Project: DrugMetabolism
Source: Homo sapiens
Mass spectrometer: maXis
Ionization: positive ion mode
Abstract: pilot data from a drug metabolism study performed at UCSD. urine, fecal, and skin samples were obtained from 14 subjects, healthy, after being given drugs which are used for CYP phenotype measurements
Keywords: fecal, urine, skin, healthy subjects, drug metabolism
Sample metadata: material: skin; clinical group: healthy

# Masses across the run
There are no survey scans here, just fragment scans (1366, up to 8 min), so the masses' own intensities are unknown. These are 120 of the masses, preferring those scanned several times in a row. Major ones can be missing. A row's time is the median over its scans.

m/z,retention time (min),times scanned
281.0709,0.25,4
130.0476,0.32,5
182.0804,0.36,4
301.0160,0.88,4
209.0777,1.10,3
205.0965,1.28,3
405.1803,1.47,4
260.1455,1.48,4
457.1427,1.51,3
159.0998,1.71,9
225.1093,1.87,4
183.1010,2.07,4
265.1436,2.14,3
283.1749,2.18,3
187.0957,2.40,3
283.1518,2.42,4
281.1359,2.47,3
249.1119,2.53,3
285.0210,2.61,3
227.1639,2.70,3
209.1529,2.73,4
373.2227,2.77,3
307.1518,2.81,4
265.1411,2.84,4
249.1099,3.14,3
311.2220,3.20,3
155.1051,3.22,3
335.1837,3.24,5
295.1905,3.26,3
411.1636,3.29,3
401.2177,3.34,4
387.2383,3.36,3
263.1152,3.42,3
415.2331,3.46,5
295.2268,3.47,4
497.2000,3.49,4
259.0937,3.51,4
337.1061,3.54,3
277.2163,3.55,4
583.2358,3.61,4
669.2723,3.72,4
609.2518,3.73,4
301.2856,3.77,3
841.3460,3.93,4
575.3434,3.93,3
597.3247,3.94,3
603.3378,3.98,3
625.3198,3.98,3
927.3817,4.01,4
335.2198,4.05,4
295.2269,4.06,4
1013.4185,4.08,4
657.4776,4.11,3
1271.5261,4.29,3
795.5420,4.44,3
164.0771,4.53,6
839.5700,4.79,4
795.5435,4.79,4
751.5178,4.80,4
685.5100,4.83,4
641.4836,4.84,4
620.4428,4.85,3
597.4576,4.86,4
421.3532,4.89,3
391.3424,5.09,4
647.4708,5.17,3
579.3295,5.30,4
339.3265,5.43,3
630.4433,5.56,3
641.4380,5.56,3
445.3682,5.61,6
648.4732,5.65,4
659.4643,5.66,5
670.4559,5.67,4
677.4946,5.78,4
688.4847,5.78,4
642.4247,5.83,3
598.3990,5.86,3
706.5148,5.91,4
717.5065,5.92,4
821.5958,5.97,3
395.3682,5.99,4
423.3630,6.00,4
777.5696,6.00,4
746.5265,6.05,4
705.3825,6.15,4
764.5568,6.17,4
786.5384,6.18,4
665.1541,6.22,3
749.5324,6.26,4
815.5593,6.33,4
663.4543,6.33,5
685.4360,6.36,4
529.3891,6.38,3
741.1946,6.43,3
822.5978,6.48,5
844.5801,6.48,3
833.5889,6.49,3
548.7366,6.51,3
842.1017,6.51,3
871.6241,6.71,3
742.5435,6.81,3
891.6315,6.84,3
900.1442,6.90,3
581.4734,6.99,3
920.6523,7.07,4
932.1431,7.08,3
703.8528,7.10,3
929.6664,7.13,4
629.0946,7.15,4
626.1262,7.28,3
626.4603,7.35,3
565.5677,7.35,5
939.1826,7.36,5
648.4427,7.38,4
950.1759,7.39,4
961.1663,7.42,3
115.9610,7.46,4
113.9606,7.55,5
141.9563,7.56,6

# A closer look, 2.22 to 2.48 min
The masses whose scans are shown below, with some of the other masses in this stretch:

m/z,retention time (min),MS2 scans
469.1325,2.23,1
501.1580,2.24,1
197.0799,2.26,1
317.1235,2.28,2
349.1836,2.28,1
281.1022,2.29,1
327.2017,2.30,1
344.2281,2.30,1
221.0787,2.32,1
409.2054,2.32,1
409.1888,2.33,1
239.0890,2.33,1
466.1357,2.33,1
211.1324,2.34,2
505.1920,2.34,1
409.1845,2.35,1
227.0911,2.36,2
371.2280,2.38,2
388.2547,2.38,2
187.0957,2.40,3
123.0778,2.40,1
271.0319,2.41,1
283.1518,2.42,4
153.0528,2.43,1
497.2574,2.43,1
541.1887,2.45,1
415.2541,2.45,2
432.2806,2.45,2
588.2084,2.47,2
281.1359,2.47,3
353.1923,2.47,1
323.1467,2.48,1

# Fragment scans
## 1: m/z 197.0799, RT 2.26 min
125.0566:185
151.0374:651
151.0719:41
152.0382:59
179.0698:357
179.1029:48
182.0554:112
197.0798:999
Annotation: C10H13O4+; most likely C10H12O4 as [M+H]+. No structure assigned. A better scan would help confirm this.
Structure candidates for C10H12O4 [M+H]+, most likely first: 0.28 beta-Hydroxypropiovanillone, COc1cc(C(=O)CCO)ccc1O; 0.04 Ethyl vanillate, CCOC(=O)c1ccc(O)c(OC)c1; 0.03 2,4'-dihydroxy-3'-methoxypropiophenone, COc1cc(C(=O)C(C)O)ccc1O; 0.65 something else
Assigned peaks: 151.0374 C8H7O3+ loss of C2H6O; 179.0698 C10H11O3+ loss of H2O; 197.0798 precursor

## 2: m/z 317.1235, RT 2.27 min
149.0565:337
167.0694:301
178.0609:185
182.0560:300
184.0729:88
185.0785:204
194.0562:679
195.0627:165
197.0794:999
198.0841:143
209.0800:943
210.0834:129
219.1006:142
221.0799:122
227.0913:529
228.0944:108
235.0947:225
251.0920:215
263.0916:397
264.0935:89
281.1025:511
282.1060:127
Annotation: C14H21O8+; most likely C14H20O8 as [M+H]+. No structure assigned.
Assigned peaks: 167.0694 C9H11O3+ loss of C5H10O5; 185.0785 C9H13O4+ loss of C5H8O4; 195.0627 C10H11O4+ loss of C4H10O4; 197.0794 C10H13O4+ loss of C4H8O4; 209.0800 C11H13O4+ loss of C3H8O4; 219.1006 C13H15O3+; 221.0799 C12H13O4+; 227.0913 C11H15O5+ loss of C3H6O3; 235.0947 C13H15O4+; 251.0920 C13H15O5+; 263.0916 C14H15O5+ loss of 3 H2O; 281.1025 C14H17O6+ loss of 2 H2O

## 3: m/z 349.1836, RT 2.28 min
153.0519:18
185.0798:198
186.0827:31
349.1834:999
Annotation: [M+Na]+ of C14H30O8, probably heptaethylene glycol, OCCOCCOCCOCCOCCOCCOCCO. This ion alone may not settle the call.
Assigned peaks: 185.0798 C9H13O4+; 349.1834 precursor

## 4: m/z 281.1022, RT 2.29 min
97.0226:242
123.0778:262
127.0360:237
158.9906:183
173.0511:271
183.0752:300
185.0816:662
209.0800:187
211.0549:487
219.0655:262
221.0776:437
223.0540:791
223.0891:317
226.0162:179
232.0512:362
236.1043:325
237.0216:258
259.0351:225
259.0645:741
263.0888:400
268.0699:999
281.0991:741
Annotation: Best ion formula, uncertain: C14H17O6+. May be an in-source fragment. Some main peaks are unassigned, so the spectrum may be mixed.

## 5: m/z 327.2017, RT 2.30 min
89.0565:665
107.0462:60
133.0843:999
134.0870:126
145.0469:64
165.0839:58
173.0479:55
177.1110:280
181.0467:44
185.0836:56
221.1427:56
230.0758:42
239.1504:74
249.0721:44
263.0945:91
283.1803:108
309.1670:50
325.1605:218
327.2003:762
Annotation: Elutes with scan 3, and together they fit one molecule, C14H30O8, as [M+Na]+ there and [M+H]+ here. [M+H]+ of C14H30O8; best candidate, uncertain: heptaethylene glycol, OCCOCCOCCOCCOCCOCCOCCO. A better scan would help confirm this.
Structure candidates for C14H30O8 [M+H]+, most likely first: 0.54 heptaethylene glycol, OCCOCCOCCOCCOCCOCCOCCO; 0.46 something else
Assigned peaks: 133.0843 C6H13O3+ loss of C8H18O5; 177.1110 C8H17O4+ loss of C6H14O4; 239.1504 C10H23O6+ loss of C4H8O2; 327.2003 precursor

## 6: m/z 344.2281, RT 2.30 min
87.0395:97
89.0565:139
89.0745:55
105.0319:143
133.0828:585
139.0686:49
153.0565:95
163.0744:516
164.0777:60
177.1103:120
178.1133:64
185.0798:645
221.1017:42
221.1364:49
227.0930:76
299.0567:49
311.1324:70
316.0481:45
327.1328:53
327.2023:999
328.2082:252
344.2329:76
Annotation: Comes out with scan 3, and together they fit one molecule, C14H30O8, as [M+Na]+ there and [M+NH4]+ here. [M+NH4]+ of C14H30O8; best candidate, uncertain: heptaethylene glycol, OCCOCCOCCOCCOCCOCCOCCO. A better scan would help confirm this.
Structure candidates for C14H30O8 [M+NH4]+, most likely first: 0.52 heptaethylene glycol, OCCOCCOCCOCCOCCOCCOCCO; 0.48 something else
Assigned peaks: 105.0319 C7H5O+; 163.0744 C10H11O2+; 177.1103 C8H17O4+; 185.0798 C9H13O4+; 327.2023 C14H31O8+ loss of NH3

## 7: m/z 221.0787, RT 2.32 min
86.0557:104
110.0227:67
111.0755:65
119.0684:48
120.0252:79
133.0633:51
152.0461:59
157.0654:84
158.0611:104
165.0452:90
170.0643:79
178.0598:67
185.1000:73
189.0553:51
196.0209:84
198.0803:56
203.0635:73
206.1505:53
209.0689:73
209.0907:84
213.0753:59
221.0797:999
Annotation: Best ion formula, uncertain: C10H14NaO4+. This ion alone may not settle the call.

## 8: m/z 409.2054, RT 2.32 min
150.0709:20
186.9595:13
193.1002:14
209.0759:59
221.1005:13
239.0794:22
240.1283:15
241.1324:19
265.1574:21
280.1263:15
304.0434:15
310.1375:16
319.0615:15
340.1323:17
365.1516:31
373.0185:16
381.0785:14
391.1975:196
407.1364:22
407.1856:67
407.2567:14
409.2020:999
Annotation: No annotation.

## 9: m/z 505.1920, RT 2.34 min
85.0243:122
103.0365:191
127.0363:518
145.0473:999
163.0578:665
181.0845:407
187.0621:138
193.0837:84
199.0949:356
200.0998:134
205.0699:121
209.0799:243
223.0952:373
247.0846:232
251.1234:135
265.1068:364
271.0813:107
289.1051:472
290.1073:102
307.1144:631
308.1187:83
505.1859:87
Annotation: C22H33O13+; most likely C22H32O13 as [M+H]+. No structure assigned.
Assigned peaks: 145.0473 C6H9O4+; 163.0578 C6H11O5+; 181.0845 C10H13O3+; 193.0837 C11H13O3+; 199.0949 C10H15O4+; 205.0699 C8H13O6+; 209.0799 C11H13O4+; 223.0952 C12H15O4+; 265.1068 C14H17O5+; 271.0813 C12H15O7+; 307.1144 C16H19O6+ loss of C6H14O7; 505.1859 precursor

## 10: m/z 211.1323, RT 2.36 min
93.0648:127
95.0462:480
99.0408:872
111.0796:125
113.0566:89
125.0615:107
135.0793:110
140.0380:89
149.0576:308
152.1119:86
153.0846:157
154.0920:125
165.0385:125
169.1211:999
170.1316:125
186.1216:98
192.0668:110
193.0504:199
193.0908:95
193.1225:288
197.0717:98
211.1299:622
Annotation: Best ion formula, uncertain: C12H19O3+.

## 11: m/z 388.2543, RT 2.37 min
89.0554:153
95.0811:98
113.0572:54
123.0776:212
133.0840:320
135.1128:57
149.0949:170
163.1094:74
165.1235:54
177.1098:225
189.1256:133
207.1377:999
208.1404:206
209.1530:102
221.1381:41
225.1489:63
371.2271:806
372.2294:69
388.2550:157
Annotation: [M+NH4]+ of C16H34O9, probably Octaethylene glycol, OCCOCCOCCOCCOCCOCCOCCOCCO.
Structure candidates for C16H34O9 [M+NH4]+, most likely first: 0.82 Octaethylene glycol, OCCOCCOCCOCCOCCOCCOCCOCCO; 0.18 something else
Assigned peaks: 133.0840 C6H13O3+ (*CCOCCOCCO); 149.0949 C10H13O+; 163.1094 C11H15O+; 177.1098 C8H17O4+ (*CCOCCOCCOCCO); 189.1256 C13H17O+; 207.1377 C13H19O2+; 209.1530 C13H21O2+; 225.1489 C13H21O3+; 371.2271 C16H35O9+ loss of NH3; 388.2550 precursor

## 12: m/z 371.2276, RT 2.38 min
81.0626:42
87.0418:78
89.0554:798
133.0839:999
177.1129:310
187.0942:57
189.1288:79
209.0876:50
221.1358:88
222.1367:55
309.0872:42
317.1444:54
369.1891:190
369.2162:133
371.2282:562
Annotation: Elutes with scan 11, and the two masses fit one molecule, C16H34O9, as [M+NH4]+ there and [M+H]+ here. The ion is then C16H35O9+.
Assigned peaks: 133.0839 C6H13O3+; 177.1129 C8H17O4+ loss of C8H18O5; 187.0942 C9H15O4+; 221.1358 C10H21O5+ loss of C6H14O4; 371.2282 precursor

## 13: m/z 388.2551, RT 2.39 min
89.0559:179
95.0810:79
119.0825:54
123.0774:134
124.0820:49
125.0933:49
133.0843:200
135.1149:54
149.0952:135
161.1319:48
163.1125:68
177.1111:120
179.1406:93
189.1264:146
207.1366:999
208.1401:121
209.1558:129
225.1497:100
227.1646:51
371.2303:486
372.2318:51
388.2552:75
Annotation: [M+NH4]+ of C16H34O9, probably Octaethylene glycol, OCCOCCOCCOCCOCCOCCOCCOCCO.
Structure candidates for C16H34O9 [M+NH4]+, most likely first: 0.80 Octaethylene glycol, OCCOCCOCCOCCOCCOCCOCCOCCO; 0.20 something else
Assigned peaks: 133.0843 C6H13O3+ (*CCOCCOCCO); 135.1149 C10H15+; 149.0952 C10H13O+; 161.1319 C12H17+; 163.1125 C11H15O+; 177.1111 C8H17O4+ (*CCOCCOCCOCCO); 179.1406 C12H19O+; 189.1264 C13H17O+; 207.1366 C13H19O2+; 225.1497 C13H21O3+; 227.1646 C13H23O3+; 388.2552 precursor

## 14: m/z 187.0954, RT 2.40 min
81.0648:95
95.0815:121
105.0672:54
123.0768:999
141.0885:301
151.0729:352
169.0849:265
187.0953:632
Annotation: Ion formula C9H15O4+; adduct and structure open. A better scan would help confirm this.

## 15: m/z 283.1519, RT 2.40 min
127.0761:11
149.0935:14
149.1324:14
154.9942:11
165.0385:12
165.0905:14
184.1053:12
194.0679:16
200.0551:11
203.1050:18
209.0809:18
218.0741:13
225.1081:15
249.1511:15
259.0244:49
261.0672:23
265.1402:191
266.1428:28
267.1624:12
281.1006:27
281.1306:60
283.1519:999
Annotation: Best ion formula, uncertain: C15H23O5+. A better scan would help confirm this.
Structure candidates for C15H22O5 [M+H]+, most likely first: 0.11 artemisinin, CC1CCC2C(C)C(=O)OC3OC4(C)CCC1C32OO4; 0.05 11-O-debenzoyltashironin, CC1CCC2(O)C13CC(=O)C1(C)C(O)(OCC21C)C3O; 0.04 C=C1C(O)OC2OC3(C)CCC4C(C)CCC1C24OO3; 0.80 something else
Assigned peaks: 127.0761 C7H11O2+ loss of C8H12O3; 149.1324 C11H17+ loss of C4H6O5; 165.0905 C10H13O2+ loss of C5H10O3; 203.1050 C13H15O2+; 209.0809 C11H13O4+ loss of C4H10O; 265.1402 C15H21O4+ loss of H2O; 283.1519 precursor

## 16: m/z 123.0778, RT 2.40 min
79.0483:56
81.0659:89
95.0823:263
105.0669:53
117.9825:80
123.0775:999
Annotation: Best ion formula, uncertain: C6H12NaO+.

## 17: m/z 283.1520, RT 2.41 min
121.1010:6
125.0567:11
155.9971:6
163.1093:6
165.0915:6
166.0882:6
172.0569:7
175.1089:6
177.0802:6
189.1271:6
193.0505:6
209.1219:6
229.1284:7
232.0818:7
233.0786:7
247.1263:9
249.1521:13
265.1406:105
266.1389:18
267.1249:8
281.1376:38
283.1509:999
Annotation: Best ion formula, uncertain: C15H23O5+. A better scan would help confirm this.
Structure candidates for C15H22O5 [M+H]+, most likely first: 0.11 artemisinin, CC1CCC2C(C)C(=O)OC3OC4(C)CCC1C32OO4; 0.05 11-O-debenzoyltashironin, CC1CCC2(O)C13CC(=O)C1(C)C(O)(OCC21C)C3O; 0.04 C=C1C(O)OC2OC3(C)CCC4C(C)CCC1C24OO3; 0.80 something else
Assigned peaks: 121.1010 C9H13+ loss of C6H10O5; 163.1093 C11H15O+ loss of C4H8O4; 165.0915 C10H13O2+ loss of C5H10O3; 189.1271 C13H17O+ loss of C2H6O4; 265.1406 C15H21O4+ loss of H2O; 283.1509 precursor

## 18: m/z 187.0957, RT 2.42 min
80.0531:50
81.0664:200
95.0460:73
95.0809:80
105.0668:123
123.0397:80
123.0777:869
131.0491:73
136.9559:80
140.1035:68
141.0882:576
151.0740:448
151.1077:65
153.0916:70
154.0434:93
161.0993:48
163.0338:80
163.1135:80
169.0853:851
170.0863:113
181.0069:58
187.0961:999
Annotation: Ion formula C9H15O4+; adduct and structure open. A better scan would help confirm this.

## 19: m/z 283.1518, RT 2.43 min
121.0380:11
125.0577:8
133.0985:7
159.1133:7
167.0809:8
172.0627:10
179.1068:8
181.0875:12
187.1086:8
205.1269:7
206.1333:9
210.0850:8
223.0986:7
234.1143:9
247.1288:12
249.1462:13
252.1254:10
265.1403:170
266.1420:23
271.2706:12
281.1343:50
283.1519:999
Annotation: Best ion formula, uncertain: C15H23O5+. A better scan would help confirm this.
Structure candidates for C15H22O5 [M+H]+, most likely first: 0.11 artemisinin, CC1CCC2C(C)C(=O)OC3OC4(C)CCC1C32OO4; 0.05 11-O-debenzoyltashironin, CC1CCC2(O)C13CC(=O)C1(C)C(O)(OCC21C)C3O; 0.04 C=C1C(O)OC2OC3(C)CCC4C(C)CCC1C24OO3; 0.80 something else
Assigned peaks: 125.0577 C7H9O2+ loss of C8H14O3; 179.1068 C11H15O2+ loss of C4H8O3; 265.1403 C15H21O4+ loss of H2O; 283.1519 precursor

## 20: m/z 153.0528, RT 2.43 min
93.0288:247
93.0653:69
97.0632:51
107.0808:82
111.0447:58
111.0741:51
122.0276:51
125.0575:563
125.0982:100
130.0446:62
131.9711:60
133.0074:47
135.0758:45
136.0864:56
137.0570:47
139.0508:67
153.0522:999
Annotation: Ion formula C8H9O3+; adduct and structure open. A better scan would help confirm this.

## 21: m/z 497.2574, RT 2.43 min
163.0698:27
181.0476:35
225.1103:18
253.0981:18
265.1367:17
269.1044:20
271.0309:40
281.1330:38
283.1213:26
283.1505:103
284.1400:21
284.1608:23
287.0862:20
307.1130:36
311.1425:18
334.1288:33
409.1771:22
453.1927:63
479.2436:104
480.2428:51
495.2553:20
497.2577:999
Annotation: Losses from the precursor: H2O to 479.2436. Candidate ion formulas, none certain: C21H38N4NaO8+, score 0.16.

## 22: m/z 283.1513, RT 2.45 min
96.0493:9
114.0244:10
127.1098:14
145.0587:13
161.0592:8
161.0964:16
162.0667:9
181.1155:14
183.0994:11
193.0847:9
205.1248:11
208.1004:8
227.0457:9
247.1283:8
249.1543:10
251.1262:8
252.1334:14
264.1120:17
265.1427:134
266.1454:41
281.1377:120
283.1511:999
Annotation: Best ion formula, uncertain: C15H23O5+. A better scan would help confirm this.

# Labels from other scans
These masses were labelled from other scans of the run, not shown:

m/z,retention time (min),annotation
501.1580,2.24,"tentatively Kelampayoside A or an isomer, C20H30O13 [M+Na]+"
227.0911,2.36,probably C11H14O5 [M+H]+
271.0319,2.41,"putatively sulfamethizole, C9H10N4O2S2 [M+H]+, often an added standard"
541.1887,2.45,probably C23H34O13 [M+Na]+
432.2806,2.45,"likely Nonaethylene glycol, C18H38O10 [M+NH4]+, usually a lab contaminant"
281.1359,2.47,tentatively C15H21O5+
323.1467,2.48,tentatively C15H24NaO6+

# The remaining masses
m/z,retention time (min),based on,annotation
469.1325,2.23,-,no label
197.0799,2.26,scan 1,probably C10H12O4 [M+H]+
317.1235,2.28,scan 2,probably C14H20O8 [M+H]+
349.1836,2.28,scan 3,"likely heptaethylene glycol, C14H30O8 [M+Na]+, usually a lab contaminant"
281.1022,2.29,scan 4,tentatively C14H17O6+ (the spectrum may be mixed)
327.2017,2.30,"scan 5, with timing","probably [M+H]+ of the molecule that gives 349.1836 (likely heptaethylene glycol), usually a lab contaminant"
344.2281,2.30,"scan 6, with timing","probably [M+NH4]+ of the molecule that gives 349.1836 (likely heptaethylene glycol), usually a lab contaminant"
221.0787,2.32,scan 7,tentatively C10H14NaO4+
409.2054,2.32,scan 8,no label
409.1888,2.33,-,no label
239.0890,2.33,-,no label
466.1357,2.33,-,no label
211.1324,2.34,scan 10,tentatively C12H19O3+
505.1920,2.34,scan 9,probably C22H32O13 [M+H]+
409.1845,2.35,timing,"probably [M+K]+ of the molecule that gives 388.2547 (likely Octaethylene glycol), usually a lab contaminant"
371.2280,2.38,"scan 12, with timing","probably [M+H]+ of the molecule that gives 388.2547 (likely Octaethylene glycol), usually a lab contaminant"
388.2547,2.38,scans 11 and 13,"likely Octaethylene glycol, C16H34O9 [M+NH4]+, usually a lab contaminant"
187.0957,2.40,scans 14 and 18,probably C9H15O4+
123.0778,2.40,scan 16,tentatively C6H12NaO+
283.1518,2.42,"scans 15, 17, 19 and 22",tentatively C15H23O5+
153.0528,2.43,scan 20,probably C8H9O3+
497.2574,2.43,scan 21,no label
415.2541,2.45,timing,"probably [M+H]+ of the molecule that gives 432.2806 (likely Nonaethylene glycol), usually a lab contaminant"
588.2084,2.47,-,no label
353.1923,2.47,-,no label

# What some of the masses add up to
- At 2.28 min, 3 masses probably come from one molecule, likely heptaethylene glycol (C14H30O8), usually a lab contaminant: 349.1836 [M+Na]+, 327.2017 [M+H]+ and 344.2281 [M+NH4]+.
- At 2.38 min, 3 masses probably come from one molecule, likely Octaethylene glycol (C16H34O9), usually a lab contaminant: 388.2547 [M+NH4]+, 371.2280 [M+H]+ and 409.1845 [M+K]+.
- At 2.45 min, 2 masses probably come from one molecule, likely Nonaethylene glycol (C18H38O10), usually a lab contaminant: 432.2806 [M+NH4]+ and 415.2541 [M+H]+.